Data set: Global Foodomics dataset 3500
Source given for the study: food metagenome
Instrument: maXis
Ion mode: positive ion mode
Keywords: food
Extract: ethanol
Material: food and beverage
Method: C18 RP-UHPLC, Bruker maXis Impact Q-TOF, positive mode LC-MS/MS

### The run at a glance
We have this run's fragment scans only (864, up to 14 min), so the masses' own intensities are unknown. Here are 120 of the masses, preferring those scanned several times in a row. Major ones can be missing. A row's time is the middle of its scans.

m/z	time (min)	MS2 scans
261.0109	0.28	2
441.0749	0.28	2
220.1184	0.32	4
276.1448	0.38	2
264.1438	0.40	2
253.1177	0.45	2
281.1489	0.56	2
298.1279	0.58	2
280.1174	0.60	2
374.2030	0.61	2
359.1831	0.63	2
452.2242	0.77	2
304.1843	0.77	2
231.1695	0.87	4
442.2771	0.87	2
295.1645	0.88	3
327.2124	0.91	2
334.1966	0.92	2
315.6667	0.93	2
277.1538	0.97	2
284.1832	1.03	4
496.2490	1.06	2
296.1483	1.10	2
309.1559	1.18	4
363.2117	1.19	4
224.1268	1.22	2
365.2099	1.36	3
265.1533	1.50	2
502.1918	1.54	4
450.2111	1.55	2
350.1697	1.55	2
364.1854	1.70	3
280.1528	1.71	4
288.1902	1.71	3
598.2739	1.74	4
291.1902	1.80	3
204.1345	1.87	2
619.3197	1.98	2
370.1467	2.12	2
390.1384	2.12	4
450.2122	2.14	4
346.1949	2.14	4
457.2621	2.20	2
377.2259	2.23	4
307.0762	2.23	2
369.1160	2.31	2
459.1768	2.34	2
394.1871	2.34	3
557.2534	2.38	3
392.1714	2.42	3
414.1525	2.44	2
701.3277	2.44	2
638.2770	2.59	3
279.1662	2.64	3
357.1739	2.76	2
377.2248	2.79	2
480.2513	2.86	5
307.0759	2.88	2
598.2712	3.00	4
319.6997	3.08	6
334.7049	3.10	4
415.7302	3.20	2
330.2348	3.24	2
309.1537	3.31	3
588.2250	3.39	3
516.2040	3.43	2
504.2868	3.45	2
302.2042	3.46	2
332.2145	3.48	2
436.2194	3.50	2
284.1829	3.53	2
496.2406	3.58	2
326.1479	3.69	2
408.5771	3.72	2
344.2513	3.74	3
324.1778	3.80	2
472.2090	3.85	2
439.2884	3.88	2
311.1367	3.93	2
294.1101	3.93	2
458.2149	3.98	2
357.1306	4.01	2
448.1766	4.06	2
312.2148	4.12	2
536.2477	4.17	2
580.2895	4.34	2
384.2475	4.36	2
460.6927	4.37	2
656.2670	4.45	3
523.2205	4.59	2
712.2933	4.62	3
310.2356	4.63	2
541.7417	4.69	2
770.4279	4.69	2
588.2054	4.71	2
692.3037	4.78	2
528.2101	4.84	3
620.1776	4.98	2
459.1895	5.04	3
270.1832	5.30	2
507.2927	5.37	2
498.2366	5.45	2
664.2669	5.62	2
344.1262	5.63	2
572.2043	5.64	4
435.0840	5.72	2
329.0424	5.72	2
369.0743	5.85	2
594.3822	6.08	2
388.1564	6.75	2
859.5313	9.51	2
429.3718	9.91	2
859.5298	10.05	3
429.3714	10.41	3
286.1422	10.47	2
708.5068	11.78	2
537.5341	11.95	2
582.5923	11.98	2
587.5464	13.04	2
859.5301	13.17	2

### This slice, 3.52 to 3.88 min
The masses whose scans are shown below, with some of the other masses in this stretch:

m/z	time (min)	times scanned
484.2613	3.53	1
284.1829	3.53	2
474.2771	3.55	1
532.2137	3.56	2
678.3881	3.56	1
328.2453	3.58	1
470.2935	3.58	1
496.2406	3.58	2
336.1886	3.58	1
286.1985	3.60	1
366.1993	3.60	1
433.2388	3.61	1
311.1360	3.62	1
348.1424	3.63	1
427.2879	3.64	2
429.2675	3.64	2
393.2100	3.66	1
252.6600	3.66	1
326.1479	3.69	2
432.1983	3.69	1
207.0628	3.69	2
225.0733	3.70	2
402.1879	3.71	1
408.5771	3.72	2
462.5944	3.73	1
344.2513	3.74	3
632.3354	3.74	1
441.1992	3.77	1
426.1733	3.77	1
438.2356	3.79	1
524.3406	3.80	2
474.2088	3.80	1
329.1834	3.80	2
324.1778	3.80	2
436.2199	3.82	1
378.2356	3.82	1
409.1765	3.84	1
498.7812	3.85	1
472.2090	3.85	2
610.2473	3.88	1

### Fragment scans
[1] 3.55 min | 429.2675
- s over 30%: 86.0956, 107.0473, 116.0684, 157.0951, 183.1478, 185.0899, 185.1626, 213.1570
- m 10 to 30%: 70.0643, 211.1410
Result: Likely formula C20H36N4O6 ([M+H]+, ion C20H37N4O6+). Likely class: Polypeptides.
Peaks: 213.1570: C11H21N2O2+; 211.1410: C11H19N2O2+; 185.1626: C10H21N2O+; 185.0899: C8H13N2O3+; 183.1478: C10H19N2O+; 157.0951: C7H13N2O2+; 86.0956: C5H12N+; 70.0643: C4H8N+

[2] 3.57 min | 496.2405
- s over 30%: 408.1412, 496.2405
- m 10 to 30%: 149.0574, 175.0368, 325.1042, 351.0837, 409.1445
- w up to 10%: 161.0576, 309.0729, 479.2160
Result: Likely formula C27H33N3O6 ([M+H]+, ion C27H34N3O6+).
Chance of each structure for C27H33N3O6 [M+H]+: COc1ccc2cc1Oc1cc(cc(OC)c1O)C=CC(=O)NCCCCNCCCNC(=O)C=C2 (7%); COc1cc2cc(OC)c1C=CC(=O)NCCCCNCCCNC(=O)C=Cc1ccc(O)c(c1)O2 (4%); COc1cc2ccc1Oc1cc(cc(OC)c1O)C=CC(=O)NCCCCNCCCNC(=O)C=C2 (in silico) (4%); not listed (85%)
Peaks: 496.2405: C27H34N3O6+ precursor; 479.2160: C27H31N2O6+ (NH3 lost); 408.1412: C23H22NO6+ (C4H12N2 lost); 351.0837: C20H15O6+; 325.1042: C19H17O5+; 309.0729: C18H13O5+; 175.0368: C10H7O3+; 161.0576: C10H9O2+

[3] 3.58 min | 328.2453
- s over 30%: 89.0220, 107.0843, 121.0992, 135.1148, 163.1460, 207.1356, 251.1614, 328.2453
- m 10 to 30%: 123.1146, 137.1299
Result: Tentative composition C18H34NO4+.
Peaks: 328.2453: C18H34NO4+ precursor; 251.1614: C15H23O3+; 163.1460: C12H19+; 135.1148: C10H15+; 121.0992: C9H13+; 107.0843: C8H11+; 89.0220: C3H5O3+

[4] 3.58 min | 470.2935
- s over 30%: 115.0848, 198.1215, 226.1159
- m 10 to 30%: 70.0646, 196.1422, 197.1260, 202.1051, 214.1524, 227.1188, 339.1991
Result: Tentative composition C22H40N5O6+. Another ion of the same compound would help confirm this.
Peaks: 339.1991: C16H27N4O4+; 226.1159: C10H16N3O3+; 214.1524: C10H20N3O2+; 202.1051: C9H16NO4+; 198.1215: C9H16N3O2+; 197.1260: C10H17N2O2+; 196.1422: C10H18N3O+; 115.0848: C5H11N2O+; 70.0646: C4H8N+

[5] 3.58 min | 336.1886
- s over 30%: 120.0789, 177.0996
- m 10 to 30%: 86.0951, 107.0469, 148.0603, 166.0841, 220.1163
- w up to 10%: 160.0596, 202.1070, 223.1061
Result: Likely formula C17H25N3O4 ([M+H]+, ion C17H26N3O4+).
Chance of each structure for C17H25N3O4 [M+H]+: Leu-Gly-Phe, CC(C)CC(N)C(=O)NCC(=O)NC(Cc1ccccc1)C(=O)O (21%); Gly-Leu-Phe, CC(C)CC(NC(=O)CN)C(=O)NC(Cc1ccccc1)C(=O)O (11%); Phe-Gly-Leu, CC(C)CC(NC(=O)CNC(=O)C(N)Cc1ccccc1)C(=O)O (4%); Gly-Phe-Leu, CC(C)CC(NC(=O)C(Cc1ccccc1)NC(=O)CN)C(=O)O (4%); Ile-Gly-Phe, CCC(C)C(N)C(=O)NCC(=O)NC(Cc1ccccc1)C(=O)O (3%); not listed (57%)
Peaks: 223.1061: C11H15N2O3+; 202.1070: C9H16NO4+; 177.0996: C10H13N2O+; 166.0841: C9H12NO2+; 160.0596: C6H10NO4+; 148.0603: C5H10NO4+; 120.0789: C8H10N+; 86.0951: C5H12N+

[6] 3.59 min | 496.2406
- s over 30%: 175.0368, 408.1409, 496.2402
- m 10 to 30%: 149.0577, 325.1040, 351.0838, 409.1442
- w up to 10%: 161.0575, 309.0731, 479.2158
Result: Likely formula C27H33N3O6 ([M+H]+, ion C27H34N3O6+).
Chance of each structure for C27H33N3O6 [M+H]+: COc1ccc2cc1Oc1cc(cc(OC)c1O)C=CC(=O)NCCCCNCCCNC(=O)C=C2 (7%); COc1cc2cc(OC)c1C=CC(=O)NCCCCNCCCNC(=O)C=Cc1ccc(O)c(c1)O2 (4%); COc1cc2ccc1Oc1cc(cc(OC)c1O)C=CC(=O)NCCCCNCCCNC(=O)C=C2 (in silico) (4%); not listed (85%)
Peaks: 496.2402: C27H34N3O6+ precursor; 479.2158: C27H31N2O6+ (NH3 lost); 408.1409: C23H22NO6+ (C4H12N2 lost); 351.0838: C20H15O6+; 325.1040: C19H17O5+; 309.0731: C18H13O5+; 175.0368: C10H7O3+; 149.0577: C9H9O2+

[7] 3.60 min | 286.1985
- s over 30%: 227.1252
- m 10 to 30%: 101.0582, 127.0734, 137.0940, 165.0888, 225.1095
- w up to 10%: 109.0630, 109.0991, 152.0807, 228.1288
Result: The ion is C15H28NO4+.
Peaks: 227.1252: C12H19O4+ (C3H9N lost); 137.0940: C9H13O+; 127.0734: C7H11O2+; 109.0991: C8H13+; 109.0630: C7H9O+; 101.0582: C5H9O2+

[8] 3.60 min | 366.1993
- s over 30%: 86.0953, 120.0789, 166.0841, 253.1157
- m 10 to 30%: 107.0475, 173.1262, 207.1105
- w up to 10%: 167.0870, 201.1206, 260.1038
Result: Tentatively Leu-Ser-Phe, CC(C)CC(N)C(=O)NC(CO)C(=O)NC(Cc1ccccc1)C(=O)O or a related isomer (C18H27N3O5, [M+H]+). Likely class: Polypeptides.
Chance of each structure for C18H27N3O5 [M+H]+: Leu-Ser-Phe, CC(C)CC(N)C(=O)NC(CO)C(=O)NC(Cc1ccccc1)C(=O)O (32%); Ile-Ser-Phe, CCC(C)C(N)C(=O)NC(CO)C(=O)NC(Cc1ccccc1)C(=O)O (10%); not listed (58%)
Peaks: 253.1157: C12H17N2O4+; 207.1105: C11H15N2O2+; 201.1206: C9H17N2O3+; 173.1262: C8H17N2O2+; 166.0841: C9H12NO2+; 120.0789: C8H10N+; 107.0475: C7H7O+; 86.0953: C5H12N+

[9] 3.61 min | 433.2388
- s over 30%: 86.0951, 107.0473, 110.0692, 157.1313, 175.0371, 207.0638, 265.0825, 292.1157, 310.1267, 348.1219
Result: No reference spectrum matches. Formula: undetermined. Fragments with one fitting formula: 86.0951 C5H12N+. Possible markers: 86.0951 (leucine or isoleucine immonium).

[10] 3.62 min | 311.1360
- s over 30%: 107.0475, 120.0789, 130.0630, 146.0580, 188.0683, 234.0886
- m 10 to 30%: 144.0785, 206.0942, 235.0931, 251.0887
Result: Tentatively O=C(O)C(Cc1c[nH]c2ccccc12)NCc1ccc(O)cc1 or a related isomer (C18H18N2O3, [M+H]+).
Chance of each structure for C18H18N2O3 [M+H]+: O=C(O)C(Cc1c[nH]c2ccccc12)NCc1ccc(O)cc1 (28%); O=C(O)C(Cc1c[nH]c2ccccc12)NCc1ccccc1O (4%); not listed (68%)
Peaks: 234.0886: C16H12NO+ (C2H7NO2 lost); 206.0942: C15H12N+; 188.0683: C11H10NO2+; 146.0580: C9H8NO+; 144.0785: C10H10N+; 130.0630: C9H8N+; 120.0789: C8H10N+; 107.0475: C7H7O+

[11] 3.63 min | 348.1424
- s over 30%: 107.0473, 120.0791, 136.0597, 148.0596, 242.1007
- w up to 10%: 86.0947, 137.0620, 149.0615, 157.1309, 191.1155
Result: Likely formula C19H17N5O2 ([M+H]+, ion C19H18N5O2+).
Peaks: 242.1007: C12H12N5O+; 148.0596: C6H6N5+; 136.0597: C5H6N5+; 120.0791: C8H10N+

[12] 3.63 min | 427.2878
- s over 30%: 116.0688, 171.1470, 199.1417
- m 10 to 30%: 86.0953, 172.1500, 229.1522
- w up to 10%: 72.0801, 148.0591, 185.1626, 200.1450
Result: Likely formula C21H38N4O5 ([M+H]+, ion C21H39N4O5+).
Chance of each structure for C21H38N4O5 [M+H]+: CC(C)CC(NC(=O)C(NC(=O)C(N)C(C)C)C(C)C)C(=O)N1CCCC1C(=O)O (in silico) (9%); CCC(C)C(NC(=O)C(NC(=O)C(N)C(C)C)C(C)C)C(=O)N1CCCC1C(=O)O (in silico) (5%); not listed (86%)
Peaks: 229.1522: C11H21N2O3+; 199.1417: C10H19N2O2+; 185.1626: C10H21N2O+; 171.1470: C9H19N2O+; 148.0591: C5H10NO4+; 116.0688: C5H10NO2+; 86.0953: C5H12N+; 72.0801: C4H10N+

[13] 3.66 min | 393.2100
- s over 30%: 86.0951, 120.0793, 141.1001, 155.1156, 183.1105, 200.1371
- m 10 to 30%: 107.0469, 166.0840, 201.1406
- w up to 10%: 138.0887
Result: Likely formula C19H28N4O5 ([M+H]+, ion C19H29N4O5+). Likely class: Polypeptides.
Chance of each structure for C19H28N4O5 [M+H]+: Asn-Ile-Phe, CCC(C)C(NC(=O)C(N)CC(N)=O)C(=O)NC(Cc1ccccc1)C(=O)O (6%); Asn-Leu-Phe, CC(C)CC(NC(=O)C(N)CC(N)=O)C(=O)NC(Cc1ccccc1)C(=O)O (5%); not listed (89%)
Peaks: 200.1371: C9H18N3O2+; 183.1105: C9H15N2O2+; 155.1156: C8H15N2O+; 141.1001: C7H13N2O+; 120.0793: C8H10N+; 86.0951: C5H12N+

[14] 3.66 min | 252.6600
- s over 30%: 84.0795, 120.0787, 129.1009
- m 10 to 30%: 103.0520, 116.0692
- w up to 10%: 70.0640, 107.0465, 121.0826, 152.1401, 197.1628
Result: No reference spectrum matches. Formula: undetermined.

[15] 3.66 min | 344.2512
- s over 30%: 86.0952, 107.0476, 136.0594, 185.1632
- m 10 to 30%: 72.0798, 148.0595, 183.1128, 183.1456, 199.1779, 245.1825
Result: Likely formula C17H33N3O4 ([M+H]+, ion C17H34N3O4+).
Peaks: 245.1825: C12H25N2O3+ (C5H9NO lost); 199.1779: C11H23N2O+; 185.1632: C10H21N2O+; 183.1128: C9H15N2O2+; 148.0595: C5H10NO4+; 136.0594: C4H10NO4+; 107.0476: C7H7O+; 86.0952: C5H12N+; 72.0798: C4H10N+

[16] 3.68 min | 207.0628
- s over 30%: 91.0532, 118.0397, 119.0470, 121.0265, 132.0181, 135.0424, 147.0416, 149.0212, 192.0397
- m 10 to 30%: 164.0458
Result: The ion is C11H11O4+. Likely class: Cinnamic acids and derivatives.
Peaks: 149.0212: C8H5O3+ (C3H6O lost); 135.0424: C8H7O2+ (C3H4O2 lost); 121.0265: C7H5O2+ (C4H6O2 lost); 119.0470: C8H7O+ (C3H4O3 lost); 91.0532: C7H7+

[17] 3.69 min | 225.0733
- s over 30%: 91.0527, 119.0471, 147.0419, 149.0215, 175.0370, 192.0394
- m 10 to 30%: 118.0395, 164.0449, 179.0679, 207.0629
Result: The ion is C11H13O5+. Likely class: Cinnamic acids and derivatives.
Peaks: 207.0629: C11H11O4+ (H2O lost); 179.0679: C10H11O3+ (CH2O2 lost); 175.0370: C10H7O3+; 149.0215: C8H5O3+ (C3H8O2 lost); 147.0419: C9H7O2+ (C2H6O3 lost); 119.0471: C8H7O+; 91.0527: C7H7+

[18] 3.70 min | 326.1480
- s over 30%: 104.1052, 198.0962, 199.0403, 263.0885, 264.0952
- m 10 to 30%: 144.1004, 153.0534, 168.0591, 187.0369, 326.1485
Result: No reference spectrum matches. Formula: undetermined. Fragments with one fitting formula: 104.1052 C5H14NO+. Possible markers: 104.1052 (choline).

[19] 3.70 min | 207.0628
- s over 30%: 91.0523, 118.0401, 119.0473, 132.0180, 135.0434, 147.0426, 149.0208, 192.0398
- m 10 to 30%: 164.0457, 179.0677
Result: The ion is C11H11O4+. Likely class: Cinnamic acids and derivatives.
Peaks: 179.0677: C10H11O3+ (CO lost); 147.0426: C9H7O2+ (C2H4O2 lost); 135.0434: C8H7O2+ (C3H4O2 lost); 119.0473: C8H7O+ (C3H4O3 lost)

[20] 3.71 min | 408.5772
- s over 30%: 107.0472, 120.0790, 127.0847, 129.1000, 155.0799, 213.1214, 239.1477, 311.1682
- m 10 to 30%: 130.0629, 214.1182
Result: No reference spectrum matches. Formula: undetermined.

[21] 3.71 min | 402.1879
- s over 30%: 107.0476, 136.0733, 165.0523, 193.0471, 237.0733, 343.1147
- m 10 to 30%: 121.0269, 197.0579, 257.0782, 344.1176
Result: Tentative composition C22H28NO6+.
Peaks: 343.1147: C19H19O6+ (C3H9N lost); 257.0782: C15H13O4+; 237.0733: C12H13O5+; 197.0579: C13H9O2+; 193.0471: C10H9O4+; 165.0523: C9H9O3+; 121.0269: C7H5O2+; 107.0476: C7H7O+

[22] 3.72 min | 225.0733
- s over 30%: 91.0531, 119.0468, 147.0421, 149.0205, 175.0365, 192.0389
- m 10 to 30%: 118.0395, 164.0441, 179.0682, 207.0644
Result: Tentatively Sinapic acid, COc1cc(C=CC(=O)O)cc(OC)c1O (C11H12O5, [M+H]+). Likely class: Cinnamic acids and derivatives.
Chance of each structure for C11H12O5 [M+H]+: Sinapic acid, COc1cc(C=CC(=O)O)cc(OC)c1O (56%); 3-(3-hydroxy-4,5-dimethoxyphenyl)prop-2-enoic acid, COc1cc(C=CC(=O)O)cc(O)c1OC (8%); not listed (36%)
Peaks: 207.0644: C11H11O4+ (H2O lost); 179.0682: C10H11O3+ (CH2O2 lost); 175.0365: C10H7O3+; 147.0421: C9H7O2+ (C2H6O3 lost); 91.0531: C7H7+

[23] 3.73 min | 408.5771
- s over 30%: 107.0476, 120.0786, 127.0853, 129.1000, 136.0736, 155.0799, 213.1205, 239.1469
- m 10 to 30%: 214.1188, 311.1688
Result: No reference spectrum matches. Formula: undetermined.

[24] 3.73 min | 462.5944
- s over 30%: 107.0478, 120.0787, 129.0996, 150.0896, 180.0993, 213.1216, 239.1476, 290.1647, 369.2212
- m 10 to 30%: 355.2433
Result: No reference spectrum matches. Formula: undetermined.

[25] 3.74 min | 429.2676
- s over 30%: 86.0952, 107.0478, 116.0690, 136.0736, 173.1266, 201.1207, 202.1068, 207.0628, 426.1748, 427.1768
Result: Likely formula C20H36N4O6 ([M+H]+, ion C20H37N4O6+). This scan alone may not settle the call.
Peaks: 207.0628: C11H11O4+; 202.1068: C9H16NO4+; 201.1207: C9H17N2O3+; 173.1266: C8H17N2O2+; 116.0690: C5H10NO2+; 107.0478: C7H7O+; 86.0952: C5H12N+

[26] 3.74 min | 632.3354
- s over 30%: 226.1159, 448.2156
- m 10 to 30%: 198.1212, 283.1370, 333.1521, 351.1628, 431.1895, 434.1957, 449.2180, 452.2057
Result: Likely formula C30H45N7O8 ([M+H]+, ion C30H46N7O8+). Likely class: Polypeptides.
Chance of each structure for C30H45N7O8 [M+H]+: CCC(C)C(NC(=O)C(C)N)C(=O)N1CCCC1C(=O)NC(CCC(N)=O)C(=O)NCC(=O)NC(Cc1ccccc1)C(=O)O (in silico) (13%); not listed (87%)
Peaks: 452.2057: C26H30NO6+; 448.2156: C21H30N5O6+; 434.1957: C15H28N7O8+; 431.1895: C21H27N4O6+; 351.1628: C16H23N4O5+

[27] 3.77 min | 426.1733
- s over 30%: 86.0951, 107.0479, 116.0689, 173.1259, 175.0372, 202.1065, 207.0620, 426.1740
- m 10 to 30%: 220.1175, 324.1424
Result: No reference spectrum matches. Formula: undetermined. Fragments with one fitting formula: 116.0689 C5H10NO2+, 86.0951 C5H12N+. Possible markers: 86.0951 (leucine or isoleucine immonium).

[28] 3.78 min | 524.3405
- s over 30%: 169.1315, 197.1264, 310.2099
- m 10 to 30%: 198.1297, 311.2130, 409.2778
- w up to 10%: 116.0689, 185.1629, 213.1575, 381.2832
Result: Likely formula C26H45N5O6 ([M+H]+, ion C26H46N5O6+). Likely class: Polypeptides.
Chance of each structure for C26H45N5O6 [M+H]+: CC(C)CC(NC(=O)C(N)C(C)C)C(=O)N1CCCC1C(=O)NC(C(=O)N1CCCC1C(=O)O)C(C)C (45%); CCC(C)C(NC(=O)C(N)C(C)C)C(=O)N1CCCC1C(=O)NC(C(=O)N1CCCC1C(=O)O)C(C)C (in silico) (5%); not listed (50%)
Peaks: 409.2778: C21H37N4O4+; 381.2832: C20H37N4O3+; 310.2099: C16H28N3O3+; 213.1575: C11H21N2O2+; 197.1264: C10H17N2O2+; 185.1629: C10H21N2O+; 169.1315: C9H17N2O+; 116.0689: C5H10NO2+

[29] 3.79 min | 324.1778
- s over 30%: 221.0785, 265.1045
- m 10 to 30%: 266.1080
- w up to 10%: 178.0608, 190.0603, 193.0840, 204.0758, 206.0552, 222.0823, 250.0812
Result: Likely formula C17H26NO5 ([M]+, ion C17H26NO5+). Likely class: Cinnamic acids and derivatives.
Chance of each structure for C17H26NO5 [M]+: COc1cc(C=CC(=O)OCC[N+](C)(C)C)cc(OC)c1OC (in silico) (18%); not listed (82%)
Peaks: 265.1045: C14H17O5+ (C3H9N lost); 221.0785: C12H13O4+; 193.0840: C11H13O3+

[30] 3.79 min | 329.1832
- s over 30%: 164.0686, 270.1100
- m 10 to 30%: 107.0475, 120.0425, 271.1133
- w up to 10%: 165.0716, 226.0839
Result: Likely formula C19H25N2O3 ([M]+, ion C19H25N2O3+). Likely class: Benzene and substituted derivatives.
Chance of each structure for C19H25N2O3 [M]+: C[N+](C)(C)CCOC(=O)c1ccc(NCc2ccccc2O)cc1 (in silico) (21%); not listed (79%)
Peaks: 270.1100: C16H16NO3+ (C3H9N lost); 226.0839: C14H12NO2+; 164.0686: C9H10NO2+; 120.0425: C7H6NO+; 107.0475: C7H7O+

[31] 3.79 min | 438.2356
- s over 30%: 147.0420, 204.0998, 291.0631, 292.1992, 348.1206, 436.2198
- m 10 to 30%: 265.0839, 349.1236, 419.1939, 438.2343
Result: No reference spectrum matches. Ranked ion formulas (unconfirmed): C25H32N3O4+ 0.22.

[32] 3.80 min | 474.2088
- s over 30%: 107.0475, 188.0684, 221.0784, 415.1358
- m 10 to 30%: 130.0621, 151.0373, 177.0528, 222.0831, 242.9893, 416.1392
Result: Tentative composition C25H32NO8+.
Peaks: 415.1358: C22H23O8+ (C3H9N lost); 221.0784: C12H13O4+; 188.0684: C11H10NO2+; 177.0528: C10H9O3+; 151.0373: C8H7O3+; 107.0475: C7H7O+

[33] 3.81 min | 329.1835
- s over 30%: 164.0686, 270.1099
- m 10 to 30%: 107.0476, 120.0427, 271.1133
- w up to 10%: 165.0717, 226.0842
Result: Likely formula C19H25N2O3 ([M]+, ion C19H25N2O3+). Likely class: Benzene and substituted derivatives.
Chance of each structure for C19H25N2O3 [M]+: C[N+](C)(C)CCOC(=O)c1ccc(NCc2ccccc2O)cc1 (in silico) (21%); not listed (79%)
Peaks: 270.1099: C16H16NO3+ (C3H9N lost); 226.0842: C14H12NO2+; 164.0686: C9H10NO2+; 120.0427: C7H6NO+; 107.0476: C7H7O+

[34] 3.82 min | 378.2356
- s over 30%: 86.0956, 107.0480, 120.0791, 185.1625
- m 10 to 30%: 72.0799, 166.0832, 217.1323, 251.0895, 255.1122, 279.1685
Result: Likely formula C20H31N3O4 ([M+H]+, ion C20H32N3O4+). Likely class: Polypeptides.
Chance of each structure for C20H31N3O4 [M+H]+: Val-Leu-Phe, CC(C)CC(NC(=O)C(N)C(C)C)C(=O)NC(Cc1ccccc1)C(=O)O (19%); Val-Ile-Phe, CCC(C)C(NC(=O)C(N)C(C)C)C(=O)NC(Cc1ccccc1)C(=O)O (8%); not listed (73%)
Peaks: 279.1685: C15H23N2O3+ (C5H9NO lost); 217.1323: C13H17N2O+; 185.1625: C10H21N2O+; 120.0791: C8H10N+; 107.0480: C7H7O+; 86.0956: C5H12N+; 72.0799: C4H10N+

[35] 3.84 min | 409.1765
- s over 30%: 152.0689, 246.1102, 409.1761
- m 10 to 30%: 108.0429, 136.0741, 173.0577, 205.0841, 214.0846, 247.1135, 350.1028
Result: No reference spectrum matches. Ranked ion formulas (unconfirmed): C20H29N2O5S+ 0.16. Mass differences fit C3H9N to 350.1028.

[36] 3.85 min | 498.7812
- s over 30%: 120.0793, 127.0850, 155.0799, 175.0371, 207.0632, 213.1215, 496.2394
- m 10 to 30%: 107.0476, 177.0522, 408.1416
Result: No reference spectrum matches. Formula: undetermined.

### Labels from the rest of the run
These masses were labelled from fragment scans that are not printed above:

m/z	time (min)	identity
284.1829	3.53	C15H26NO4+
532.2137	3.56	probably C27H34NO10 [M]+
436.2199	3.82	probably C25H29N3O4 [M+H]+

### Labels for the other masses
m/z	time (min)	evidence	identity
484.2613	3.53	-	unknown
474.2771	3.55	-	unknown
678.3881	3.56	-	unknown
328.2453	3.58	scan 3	tentatively C18H34NO4+
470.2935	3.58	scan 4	tentatively C22H40N5O6+
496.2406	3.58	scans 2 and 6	probably C27H33N3O6 [M+H]+
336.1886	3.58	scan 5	probably C17H25N3O4 [M+H]+
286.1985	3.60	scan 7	C15H28NO4+
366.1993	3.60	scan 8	tentatively Leu-Ser-Phe or an isomer, C18H27N3O5 [M+H]+
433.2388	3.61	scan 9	unknown
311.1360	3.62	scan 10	tentatively O=C(O)C(Cc1c[nH]c2ccccc12)NCc1ccc(O)cc1 or an isomer, C18H18N2O3 [M+H]+
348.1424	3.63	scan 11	probably C19H17N5O2 [M+H]+
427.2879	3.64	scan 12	probably C21H38N4O5 [M+H]+
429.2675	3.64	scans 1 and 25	probably C20H36N4O6 [M+H]+
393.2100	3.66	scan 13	probably C19H28N4O5 [M+H]+
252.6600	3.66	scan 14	unknown
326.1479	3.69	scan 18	unknown
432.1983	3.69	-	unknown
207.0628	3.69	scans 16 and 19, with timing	probably [M+H-H2O]+ of the molecule that gives 225.0733 (tentatively Sinapic acid)
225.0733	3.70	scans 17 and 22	tentatively Sinapic acid, C11H12O5 [M+H]+
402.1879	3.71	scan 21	tentatively C22H28NO6+
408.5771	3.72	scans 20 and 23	unknown
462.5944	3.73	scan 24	unknown
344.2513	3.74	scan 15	probably C17H33N3O4 [M+H]+
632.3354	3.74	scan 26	probably C30H45N7O8 [M+H]+
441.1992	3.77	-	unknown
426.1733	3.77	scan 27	unknown
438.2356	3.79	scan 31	unknown
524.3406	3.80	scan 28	probably C26H45N5O6 [M+H]+
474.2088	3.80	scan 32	tentatively C25H32NO8+
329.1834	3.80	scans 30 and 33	probably C19H25N2O3 [M]+
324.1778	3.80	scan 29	probably C17H26NO5 [M]+
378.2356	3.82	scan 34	probably C20H31N3O4 [M+H]+
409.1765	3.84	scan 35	unknown
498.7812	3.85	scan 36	unknown
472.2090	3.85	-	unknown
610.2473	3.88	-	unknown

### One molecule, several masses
- At 3.70 min, 2 masses probably come from one molecule, tentatively Sinapic acid (C11H12O5): 225.0733 [M+H]+ and 207.0628 [M+H-H2O]+.